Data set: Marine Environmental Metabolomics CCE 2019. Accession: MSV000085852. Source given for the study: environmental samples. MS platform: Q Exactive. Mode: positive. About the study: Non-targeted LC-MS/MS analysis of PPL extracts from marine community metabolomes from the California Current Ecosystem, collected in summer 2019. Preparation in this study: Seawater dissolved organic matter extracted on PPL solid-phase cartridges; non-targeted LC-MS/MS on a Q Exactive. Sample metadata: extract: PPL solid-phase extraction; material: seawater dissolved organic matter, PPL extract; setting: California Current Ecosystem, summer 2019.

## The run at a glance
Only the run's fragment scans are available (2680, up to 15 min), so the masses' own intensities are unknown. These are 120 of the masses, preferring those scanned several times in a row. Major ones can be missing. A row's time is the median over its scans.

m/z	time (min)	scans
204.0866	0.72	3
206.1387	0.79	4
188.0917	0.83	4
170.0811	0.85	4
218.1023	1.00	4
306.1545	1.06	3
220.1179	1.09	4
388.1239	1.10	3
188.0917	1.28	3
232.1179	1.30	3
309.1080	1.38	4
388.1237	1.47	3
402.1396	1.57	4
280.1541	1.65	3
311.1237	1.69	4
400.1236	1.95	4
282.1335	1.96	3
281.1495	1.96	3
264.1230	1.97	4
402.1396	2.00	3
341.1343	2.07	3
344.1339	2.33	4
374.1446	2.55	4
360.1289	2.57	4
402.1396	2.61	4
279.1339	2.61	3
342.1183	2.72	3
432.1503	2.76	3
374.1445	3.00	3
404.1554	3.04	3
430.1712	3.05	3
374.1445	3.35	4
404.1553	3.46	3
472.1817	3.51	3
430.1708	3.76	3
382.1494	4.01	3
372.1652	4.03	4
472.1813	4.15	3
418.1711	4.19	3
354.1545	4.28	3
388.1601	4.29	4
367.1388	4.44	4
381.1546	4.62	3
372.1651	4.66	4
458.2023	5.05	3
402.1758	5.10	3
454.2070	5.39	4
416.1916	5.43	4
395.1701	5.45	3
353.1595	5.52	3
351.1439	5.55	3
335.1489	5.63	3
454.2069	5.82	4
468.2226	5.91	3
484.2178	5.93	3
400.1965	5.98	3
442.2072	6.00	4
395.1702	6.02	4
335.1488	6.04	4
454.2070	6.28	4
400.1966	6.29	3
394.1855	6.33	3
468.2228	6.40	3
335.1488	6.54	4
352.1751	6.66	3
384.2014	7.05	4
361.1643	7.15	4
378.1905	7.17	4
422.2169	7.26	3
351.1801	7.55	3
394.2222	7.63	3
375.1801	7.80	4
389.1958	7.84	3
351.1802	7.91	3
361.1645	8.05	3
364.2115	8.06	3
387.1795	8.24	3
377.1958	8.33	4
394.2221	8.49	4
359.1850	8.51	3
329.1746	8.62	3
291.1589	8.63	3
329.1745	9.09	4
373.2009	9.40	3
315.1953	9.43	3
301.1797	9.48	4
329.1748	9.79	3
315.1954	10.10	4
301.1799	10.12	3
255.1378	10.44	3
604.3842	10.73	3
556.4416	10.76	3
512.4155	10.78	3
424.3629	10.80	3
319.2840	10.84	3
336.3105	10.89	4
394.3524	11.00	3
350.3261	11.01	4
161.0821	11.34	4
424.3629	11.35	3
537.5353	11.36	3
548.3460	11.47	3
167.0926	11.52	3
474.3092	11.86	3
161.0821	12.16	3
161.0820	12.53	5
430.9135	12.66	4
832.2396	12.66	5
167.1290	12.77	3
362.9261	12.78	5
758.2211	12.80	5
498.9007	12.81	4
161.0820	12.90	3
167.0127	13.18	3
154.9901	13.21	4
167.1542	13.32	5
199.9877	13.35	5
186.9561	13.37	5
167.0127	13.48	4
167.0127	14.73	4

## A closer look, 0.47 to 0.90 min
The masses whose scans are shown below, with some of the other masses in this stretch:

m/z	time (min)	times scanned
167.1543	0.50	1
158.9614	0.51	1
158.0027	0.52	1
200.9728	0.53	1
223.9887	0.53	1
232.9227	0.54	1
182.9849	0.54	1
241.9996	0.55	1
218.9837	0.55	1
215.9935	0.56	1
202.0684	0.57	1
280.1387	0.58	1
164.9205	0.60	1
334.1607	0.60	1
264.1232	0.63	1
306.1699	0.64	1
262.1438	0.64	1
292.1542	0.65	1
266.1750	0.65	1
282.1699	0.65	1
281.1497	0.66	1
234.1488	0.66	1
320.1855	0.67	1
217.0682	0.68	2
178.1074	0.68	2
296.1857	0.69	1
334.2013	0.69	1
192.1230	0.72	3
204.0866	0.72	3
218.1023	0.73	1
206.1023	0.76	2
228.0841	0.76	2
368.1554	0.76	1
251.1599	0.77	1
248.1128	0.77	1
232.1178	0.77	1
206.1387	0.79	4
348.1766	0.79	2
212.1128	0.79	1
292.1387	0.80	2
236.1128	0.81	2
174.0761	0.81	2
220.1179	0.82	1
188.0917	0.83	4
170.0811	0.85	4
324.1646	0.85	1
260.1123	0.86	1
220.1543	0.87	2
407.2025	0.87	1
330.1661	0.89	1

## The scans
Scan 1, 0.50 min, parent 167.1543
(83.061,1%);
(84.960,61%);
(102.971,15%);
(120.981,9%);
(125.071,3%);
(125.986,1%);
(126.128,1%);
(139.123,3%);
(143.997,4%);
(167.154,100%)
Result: Reads as inorganic or metal-containing ion. A better scan would help confirm this.

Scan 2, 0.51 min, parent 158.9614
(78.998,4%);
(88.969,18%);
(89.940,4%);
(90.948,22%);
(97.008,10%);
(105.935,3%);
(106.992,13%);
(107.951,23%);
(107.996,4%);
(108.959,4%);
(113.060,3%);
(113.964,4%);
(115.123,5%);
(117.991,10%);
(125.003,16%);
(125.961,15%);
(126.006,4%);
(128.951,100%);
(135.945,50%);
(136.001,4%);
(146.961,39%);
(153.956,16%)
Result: Reads as salt cluster ion.

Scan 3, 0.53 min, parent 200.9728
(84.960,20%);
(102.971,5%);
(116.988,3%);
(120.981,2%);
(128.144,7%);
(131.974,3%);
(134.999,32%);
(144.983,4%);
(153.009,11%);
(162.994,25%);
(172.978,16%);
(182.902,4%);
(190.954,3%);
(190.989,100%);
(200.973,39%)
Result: Reads as calcium adduct ion (CaC8H3NO3+).

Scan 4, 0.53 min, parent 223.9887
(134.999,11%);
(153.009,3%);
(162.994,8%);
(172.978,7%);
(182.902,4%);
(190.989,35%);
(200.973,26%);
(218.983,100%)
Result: Reads as metal adduct ion.

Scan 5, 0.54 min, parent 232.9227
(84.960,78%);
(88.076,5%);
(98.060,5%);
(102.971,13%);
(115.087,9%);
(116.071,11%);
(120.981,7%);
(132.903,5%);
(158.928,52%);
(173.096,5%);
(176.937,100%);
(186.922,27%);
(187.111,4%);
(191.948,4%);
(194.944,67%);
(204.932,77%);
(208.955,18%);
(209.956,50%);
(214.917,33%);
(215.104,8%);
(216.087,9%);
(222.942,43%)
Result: Reads as inorganic or metal-containing ion.

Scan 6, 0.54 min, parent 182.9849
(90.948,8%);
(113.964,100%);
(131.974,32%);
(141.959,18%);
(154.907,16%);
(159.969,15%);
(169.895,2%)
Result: Reads as inorganic or metal-containing ion.

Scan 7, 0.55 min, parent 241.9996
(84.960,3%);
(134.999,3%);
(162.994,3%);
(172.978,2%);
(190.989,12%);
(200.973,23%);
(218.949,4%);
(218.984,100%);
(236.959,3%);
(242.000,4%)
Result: Reads as inorganic or metal-containing ion.

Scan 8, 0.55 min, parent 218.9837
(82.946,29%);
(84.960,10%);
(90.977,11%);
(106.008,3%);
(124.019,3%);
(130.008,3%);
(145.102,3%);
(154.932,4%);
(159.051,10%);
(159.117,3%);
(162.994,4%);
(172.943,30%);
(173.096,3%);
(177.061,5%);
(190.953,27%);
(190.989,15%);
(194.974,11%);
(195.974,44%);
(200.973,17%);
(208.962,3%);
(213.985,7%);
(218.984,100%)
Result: Reads as inorganic or metal-containing ion.

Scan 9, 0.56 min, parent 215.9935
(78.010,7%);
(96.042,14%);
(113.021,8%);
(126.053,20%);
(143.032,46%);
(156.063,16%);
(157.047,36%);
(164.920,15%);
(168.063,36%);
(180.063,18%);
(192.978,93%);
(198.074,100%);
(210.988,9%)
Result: Reads as inorganic or metal-containing ion. A better scan would help confirm this.

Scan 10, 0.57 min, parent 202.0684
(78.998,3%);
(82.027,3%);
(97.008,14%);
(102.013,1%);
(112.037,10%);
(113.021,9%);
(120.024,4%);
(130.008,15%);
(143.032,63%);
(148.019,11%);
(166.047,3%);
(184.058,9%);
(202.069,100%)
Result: Tentatively Glucosamine, NC1C(O)OC(CO)C(O)C1O (C6H13NO5, [M+Na]+).
Peaks: 82.027 C2H5NNaO+ | 112.037 C3H7NNaO2+ | 113.021 C3H6NaO3+ | 143.032 C4H8NaO4+ | 184.058 C6H11NNaO4+ | 202.069 C6H13NNaO5+ precursor
Candidates for C6H13NO5 [M+Na]+, with the chance of each: Glucosamine, NC1C(O)OC(CO)C(O)C1O 0.59 | 2-amino-3,4,5,6-tetrahydroxyhexanal, NC(C=O)C(O)C(O)C(O)CO 0.10 | none of these 0.31

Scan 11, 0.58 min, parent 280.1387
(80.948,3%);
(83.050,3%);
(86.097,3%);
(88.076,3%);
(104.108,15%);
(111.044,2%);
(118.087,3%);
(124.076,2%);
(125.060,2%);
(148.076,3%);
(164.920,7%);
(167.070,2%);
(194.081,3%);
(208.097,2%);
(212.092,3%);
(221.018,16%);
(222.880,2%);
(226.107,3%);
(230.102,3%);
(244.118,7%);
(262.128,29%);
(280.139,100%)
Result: Tentative composition C11H22NO7+.
Peaks: 83.050 C5H7O+ | 86.097 C5H12N+ | 88.076 C4H10NO+ | 104.108 C5H14NO+ | 111.044 C6H7O2+ | 118.087 C5H12NO2+ | 124.076 C7H10NO+ | 125.060 C7H9O2+ | 148.076 C9H10NO+ | 167.070 C9H11O3+ | 194.081 C10H12NO3+ | 208.097 C11H14NO3+ | 212.092 C10H14NO4+ | 226.107 C11H16NO4+ | 230.102 C10H16NO5+ | 244.118 C11H18NO5+ | 262.128 C11H20NO6+ | 280.139 C11H22NO7+ precursor
Candidates for C11H21NO7 [M+H]+, with the chance of each: CC(=O)NC1C(O)CC(C)(O)OC1C(O)C(O)CO 0.14 | none of these 0.86

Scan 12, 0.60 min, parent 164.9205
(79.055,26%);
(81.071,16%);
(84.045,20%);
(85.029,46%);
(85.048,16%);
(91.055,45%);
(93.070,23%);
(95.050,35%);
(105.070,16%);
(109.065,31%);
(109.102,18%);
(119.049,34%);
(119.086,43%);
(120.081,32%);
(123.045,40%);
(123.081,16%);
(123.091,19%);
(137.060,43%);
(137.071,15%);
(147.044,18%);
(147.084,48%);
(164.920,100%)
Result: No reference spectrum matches. Formula: undetermined.

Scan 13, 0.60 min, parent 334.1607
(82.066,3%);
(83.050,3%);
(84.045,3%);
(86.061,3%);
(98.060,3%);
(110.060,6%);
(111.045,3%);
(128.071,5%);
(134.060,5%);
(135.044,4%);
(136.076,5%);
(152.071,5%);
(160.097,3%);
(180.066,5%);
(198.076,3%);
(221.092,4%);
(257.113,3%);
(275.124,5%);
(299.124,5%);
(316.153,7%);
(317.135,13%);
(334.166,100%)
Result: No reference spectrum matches. Formula: undetermined. Mass differences fit NH3 to 317.135, H2O + NH3 to 299.124. By mass alone: 160.097 C7H14NO3+, 152.071 C8H10NO2+, 136.076 C8H10NO+, 134.060 C8H8NO+, 128.071 C6H10NO2+, 111.045 C6H7O2+, 110.060 C6H8NO+, 98.060 C5H8NO+, 86.061 C4H8NO+, 84.045 C4H6NO+, 83.050 C5H7O+, 82.066 C5H8N+. Commonly read as 136.076 (tyrosine immonium), 84.045 (glutamate or glutamine fragment), though other structures fit.

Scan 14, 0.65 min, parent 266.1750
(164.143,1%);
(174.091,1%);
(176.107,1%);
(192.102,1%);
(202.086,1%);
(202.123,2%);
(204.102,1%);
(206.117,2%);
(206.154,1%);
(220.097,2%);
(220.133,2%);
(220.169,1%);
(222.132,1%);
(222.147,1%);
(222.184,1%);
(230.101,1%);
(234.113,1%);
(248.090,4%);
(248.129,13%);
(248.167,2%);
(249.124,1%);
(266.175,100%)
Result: Tentative composition C15H24NO3+.

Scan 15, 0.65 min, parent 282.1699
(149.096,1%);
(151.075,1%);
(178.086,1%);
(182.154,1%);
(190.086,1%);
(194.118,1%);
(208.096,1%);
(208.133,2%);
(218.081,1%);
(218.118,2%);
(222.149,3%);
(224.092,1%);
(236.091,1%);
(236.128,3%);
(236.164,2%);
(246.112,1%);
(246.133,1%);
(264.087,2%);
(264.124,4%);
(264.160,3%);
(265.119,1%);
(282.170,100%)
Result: Ion C15H24NO4+, likely [M+H]+ of C15H23NO4; structure open.
Peaks: 149.096 C10H13O+ | 151.075 C9H11O2+ | 178.086 C10H12NO2+ | 182.154 C11H20NO+ | 194.118 C11H16NO2+ | 208.133 C12H18NO2+ | 218.118 C13H16NO2+ | 222.149 C13H20NO2+ | 224.092 C11H14NO4+ | 264.160 C15H22NO3+ | 282.170 C15H24NO4+ precursor

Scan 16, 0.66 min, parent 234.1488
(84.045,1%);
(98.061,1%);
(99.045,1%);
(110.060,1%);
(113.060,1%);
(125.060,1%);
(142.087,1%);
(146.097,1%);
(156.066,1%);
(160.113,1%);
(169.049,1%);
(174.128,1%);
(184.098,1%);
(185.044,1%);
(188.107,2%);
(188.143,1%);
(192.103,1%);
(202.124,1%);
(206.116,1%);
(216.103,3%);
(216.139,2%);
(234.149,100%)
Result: Ion formula C14H20NO2+; adduct and structure open.
Peaks: 84.045 C4H6NO+ | 98.061 C5H8NO+ | 99.045 C5H7O2+ | 110.060 C6H8NO+ | 113.060 C6H9O2+ | 125.060 C7H9O2+ | 142.087 C7H12NO2+ | 146.097 C10H12N+ | 160.113 C11H14N+ | 174.128 C12H16N+ | 188.107 C12H14NO+ | 188.143 C13H18N+ | 192.103 C11H14NO2+ | 202.124 C13H16NO+ | 216.139 C14H18NO+ | 234.149 C14H20NO2+ precursor

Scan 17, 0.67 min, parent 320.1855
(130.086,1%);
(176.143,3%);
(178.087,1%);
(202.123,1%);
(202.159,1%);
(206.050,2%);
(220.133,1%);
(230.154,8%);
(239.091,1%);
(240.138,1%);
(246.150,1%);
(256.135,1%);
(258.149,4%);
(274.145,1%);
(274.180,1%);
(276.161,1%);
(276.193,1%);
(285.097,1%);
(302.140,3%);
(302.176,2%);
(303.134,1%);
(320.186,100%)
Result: Tentative composition C18H26NO4+.
Peaks: 130.086 C6H12NO2+ | 176.143 C12H18N+ | 178.087 C10H12NO2+ | 202.123 C13H16NO+ | 220.133 C13H18NO2+ | 230.154 C15H20NO+ | 240.138 C16H18NO+ | 246.150 C15H20NO2+ | 258.149 C16H20NO2+ | 274.145 C16H20NO3+ | 276.161 C16H22NO3+ | 302.176 C18H24NO3+ | 320.186 C18H26NO4+ precursor

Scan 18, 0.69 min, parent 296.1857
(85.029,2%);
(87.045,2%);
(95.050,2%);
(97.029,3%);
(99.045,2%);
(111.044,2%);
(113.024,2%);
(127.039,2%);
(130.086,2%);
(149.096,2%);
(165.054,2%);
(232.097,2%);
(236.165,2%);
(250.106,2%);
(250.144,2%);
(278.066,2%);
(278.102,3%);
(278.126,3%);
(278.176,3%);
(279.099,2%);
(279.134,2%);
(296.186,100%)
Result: Ion formula C16H26NO4+; adduct and structure open.
Peaks: 85.029 C4H5O2+ | 87.045 C4H7O2+ | 95.050 C6H7O+ | 97.029 C5H5O2+ | 99.045 C5H7O2+ | 111.044 C6H7O2+ | 113.024 C5H5O3+ | 127.039 C6H7O3+ | 130.086 C6H12NO2+ | 149.096 C10H13O+ | 165.054 C9H9O3+ | 236.165 C14H22NO2+ | 250.144 C14H20NO3+ | 278.176 C16H24NO3+ | 296.186 C16H26NO4+ precursor

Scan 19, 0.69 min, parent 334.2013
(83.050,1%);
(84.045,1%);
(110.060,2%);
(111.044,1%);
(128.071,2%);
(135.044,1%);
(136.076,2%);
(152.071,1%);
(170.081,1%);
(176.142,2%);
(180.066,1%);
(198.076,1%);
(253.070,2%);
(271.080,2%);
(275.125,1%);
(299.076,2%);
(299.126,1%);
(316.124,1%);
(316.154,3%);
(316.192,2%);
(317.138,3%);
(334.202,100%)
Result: Ion C19H28NO4+, likely [M+H]+ of C19H27NO4; structure open. A better scan would help confirm this.
Peaks: 83.050 C5H7O+ | 84.045 C4H6NO+ | 110.060 C6H8NO+ | 111.044 C6H7O2+ | 128.071 C6H10NO2+ | 135.044 C8H7O2+ | 136.076 C8H10NO+ | 152.071 C8H10NO2+ | 170.081 C8H12NO3+ | 180.066 C9H10NO3+ | 198.076 C9H12NO4+ | 316.192 C19H26NO3+ | 334.202 C19H28NO4+ precursor

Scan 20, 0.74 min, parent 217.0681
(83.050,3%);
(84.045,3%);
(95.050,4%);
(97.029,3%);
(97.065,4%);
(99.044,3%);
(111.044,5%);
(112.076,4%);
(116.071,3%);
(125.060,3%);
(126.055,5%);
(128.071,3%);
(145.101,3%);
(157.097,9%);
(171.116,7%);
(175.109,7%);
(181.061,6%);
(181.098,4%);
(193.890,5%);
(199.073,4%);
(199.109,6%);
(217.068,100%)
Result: Tentative composition C7H14NaO6+. A better scan would help confirm this.

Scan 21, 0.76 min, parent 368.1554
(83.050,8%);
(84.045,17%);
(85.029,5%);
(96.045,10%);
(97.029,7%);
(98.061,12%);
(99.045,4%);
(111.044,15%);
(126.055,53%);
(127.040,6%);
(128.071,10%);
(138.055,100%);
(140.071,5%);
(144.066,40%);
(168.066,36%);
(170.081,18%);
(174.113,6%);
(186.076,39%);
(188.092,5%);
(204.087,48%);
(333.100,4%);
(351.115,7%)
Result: Tentatively CC(=O)NC1C(OC2OC(C)C(O)C(O)C2O)OC(CO)C(O)C1O or a related isomer (C14H25NO10, [M+H]+).
Peaks: 83.050 C5H7O+ | 84.045 C4H6NO+ | 85.029 C4H5O2+ | 96.045 C5H6NO+ | 97.029 C5H5O2+ | 98.061 C5H8NO+ | 99.045 C5H7O2+ | 111.044 C6H7O2+ | 126.055 C6H8NO2+ | 127.040 C6H7O3+ | 128.071 C6H10NO2+ | 138.055 C7H8NO2+ | 140.071 C7H10NO2+ | 144.066 C6H10NO3+ | 168.066 C8H10NO3+ | 170.081 C8H12NO3+ | 174.113 C8H16NO3+ | 186.076 C8H12NO4+ | 188.092 C8H14NO4+ | 204.087 C8H14NO5+

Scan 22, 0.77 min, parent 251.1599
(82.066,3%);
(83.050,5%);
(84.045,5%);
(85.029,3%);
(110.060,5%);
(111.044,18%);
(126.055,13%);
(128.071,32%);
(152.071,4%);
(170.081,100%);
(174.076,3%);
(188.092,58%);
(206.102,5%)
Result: Ion C10H23N2O5+, likely [M+NH4]+ of C10H19NO5; structure open.
Peaks: 83.050 C5H7O+ | 84.045 C4H6NO+ | 110.060 C6H8NO+ | 111.044 C6H7O2+ | 126.055 C6H8NO2+ | 128.071 C6H10NO2+ | 152.071 C8H10NO2+ | 170.081 C8H12NO3+ | 188.092 C8H14NO4+ | 206.102 C8H16NO5+

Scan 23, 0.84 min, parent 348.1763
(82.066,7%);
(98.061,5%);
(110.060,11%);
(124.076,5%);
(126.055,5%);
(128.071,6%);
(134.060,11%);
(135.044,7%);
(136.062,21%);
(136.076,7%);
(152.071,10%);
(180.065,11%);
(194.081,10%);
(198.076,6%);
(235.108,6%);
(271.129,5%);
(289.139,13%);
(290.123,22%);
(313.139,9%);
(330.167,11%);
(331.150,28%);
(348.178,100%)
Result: Tentative composition C14H26N3O7+. A better scan would help confirm this.
Peaks: 82.066 C5H8N+ | 98.061 C5H8NO+ | 110.060 C6H8NO+ | 124.076 C7H10NO+ | 126.055 C6H8NO2+ | 128.071 C6H10NO2+ | 134.060 C8H8NO+ | 135.044 C8H7O2+ | 136.076 C8H10NO+ | 152.071 C8H10NO2+ | 180.065 C9H10NO3+ | 198.076 C9H12NO4+ | 235.108 C12H15N2O3+ | 271.129 C12H19N2O5+ | 289.139 C12H21N2O6+ | 290.123 C12H20NO7+ | 330.167 C14H24N3O6+ | 331.150 C14H23N2O7+ | 348.178 C14H26N3O7+ precursor

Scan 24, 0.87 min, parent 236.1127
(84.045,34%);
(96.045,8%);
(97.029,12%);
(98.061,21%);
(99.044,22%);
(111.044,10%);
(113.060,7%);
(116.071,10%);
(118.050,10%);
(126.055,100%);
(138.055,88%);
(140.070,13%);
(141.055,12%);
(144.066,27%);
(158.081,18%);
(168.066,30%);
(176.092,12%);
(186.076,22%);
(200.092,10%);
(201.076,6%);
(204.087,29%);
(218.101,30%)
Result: Likely Methyl 2-acetamido-2-deoxy-glucopyranoside, COC1OC(CO)C(O)C(O)C1NC(C)=O or a close isomer (C9H17NO6, [M+H]+).
Peaks: 84.045 C4H6NO+ | 96.045 C5H6NO+ | 97.029 C5H5O2+ | 98.061 C5H8NO+ | 99.044 C5H7O2+ | 111.044 C6H7O2+ | 113.060 C6H9O2+ | 116.071 C5H10NO2+ | 118.050 C4H8NO3+ | 126.055 C6H8NO2+ | 138.055 C7H8NO2+ | 140.070 C7H10NO2+ | 141.055 C7H9O3+ | 144.066 C6H10NO3+ | 158.081 C7H12NO3+ | 168.066 C8H10NO3+ | 176.092 C7H14NO4+ | 186.076 C8H12NO4+ | 200.092 C9H14NO4+ | 201.076 C9H13O5+ | 204.087 C8H14NO5+

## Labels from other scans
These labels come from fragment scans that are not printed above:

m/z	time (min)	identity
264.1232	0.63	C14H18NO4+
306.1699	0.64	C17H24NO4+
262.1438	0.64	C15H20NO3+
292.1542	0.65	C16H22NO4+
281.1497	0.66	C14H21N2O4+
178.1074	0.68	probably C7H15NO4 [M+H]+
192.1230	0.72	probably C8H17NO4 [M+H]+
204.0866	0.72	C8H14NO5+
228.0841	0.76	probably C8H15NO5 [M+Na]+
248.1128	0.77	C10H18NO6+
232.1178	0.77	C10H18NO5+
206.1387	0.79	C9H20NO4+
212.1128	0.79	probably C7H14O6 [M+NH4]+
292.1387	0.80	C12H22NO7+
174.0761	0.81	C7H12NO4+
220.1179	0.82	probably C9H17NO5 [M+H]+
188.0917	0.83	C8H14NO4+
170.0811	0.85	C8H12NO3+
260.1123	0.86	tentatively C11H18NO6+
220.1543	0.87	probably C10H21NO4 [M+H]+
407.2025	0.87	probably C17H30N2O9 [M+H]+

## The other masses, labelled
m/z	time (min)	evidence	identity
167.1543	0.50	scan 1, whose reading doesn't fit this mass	unlabelled
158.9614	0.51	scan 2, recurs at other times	probably a salt cluster ion (perhaps background, or a peak's tail)
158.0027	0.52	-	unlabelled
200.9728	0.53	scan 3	probably a calcium adduct ion
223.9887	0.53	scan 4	probably a metal adduct ion
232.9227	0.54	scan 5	probably an inorganic or metal-containing ion
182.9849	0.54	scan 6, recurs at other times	probably an inorganic or metal-containing ion (perhaps background, or a peak's tail)
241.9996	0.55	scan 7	probably an inorganic or metal-containing ion
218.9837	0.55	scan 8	probably an inorganic or metal-containing ion
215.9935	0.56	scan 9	probably an inorganic or metal-containing ion
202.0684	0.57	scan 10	tentatively Glucosamine, C6H13NO5 [M+Na]+
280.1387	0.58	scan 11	tentatively C11H22NO7+
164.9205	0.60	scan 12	unlabelled
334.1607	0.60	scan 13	unlabelled
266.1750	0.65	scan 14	tentatively C15H24NO3+
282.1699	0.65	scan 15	probably C15H23NO4 [M+H]+
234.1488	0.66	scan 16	C14H20NO2+
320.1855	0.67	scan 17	tentatively C18H26NO4+
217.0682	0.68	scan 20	tentatively C7H14NaO6+
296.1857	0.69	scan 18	C16H26NO4+
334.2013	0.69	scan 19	probably C19H27NO4 [M+H]+
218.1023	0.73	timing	probably [M+H-H2O]+ of the molecule that gives 236.1128 (likely Methyl 2-acetamido-2-deoxy-glucopyranoside or an isomer)
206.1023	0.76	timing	probably [M+H]+ of the molecule that gives 228.0841 (C8H15NO5)
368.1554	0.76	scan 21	tentatively CC(=O)NC1C(OC2OC(C)C(O)C(O)C2O)OC(CO)C(O)C1O or an isomer, C14H25NO10 [M+H]+
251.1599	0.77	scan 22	probably C10H19NO5 [M+NH4]+
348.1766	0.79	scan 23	tentatively C14H26N3O7+
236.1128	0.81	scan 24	likely Methyl 2-acetamido-2-deoxy-glucopyranoside or an isomer, C9H17NO6 [M+H]+
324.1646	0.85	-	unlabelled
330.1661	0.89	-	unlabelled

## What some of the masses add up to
- At 0.76 min, 2 masses probably come from one molecule, C8H15NO5: 228.0841 [M+Na]+ and 206.1023 [M+H]+.
- At 0.81 min, 2 masses probably come from one molecule, likely Methyl 2-acetamido-2-deoxy-glucopyranoside or an isomer (C9H17NO6): 236.1128 [M+H]+ and 218.1023 [M+H-H2O]+.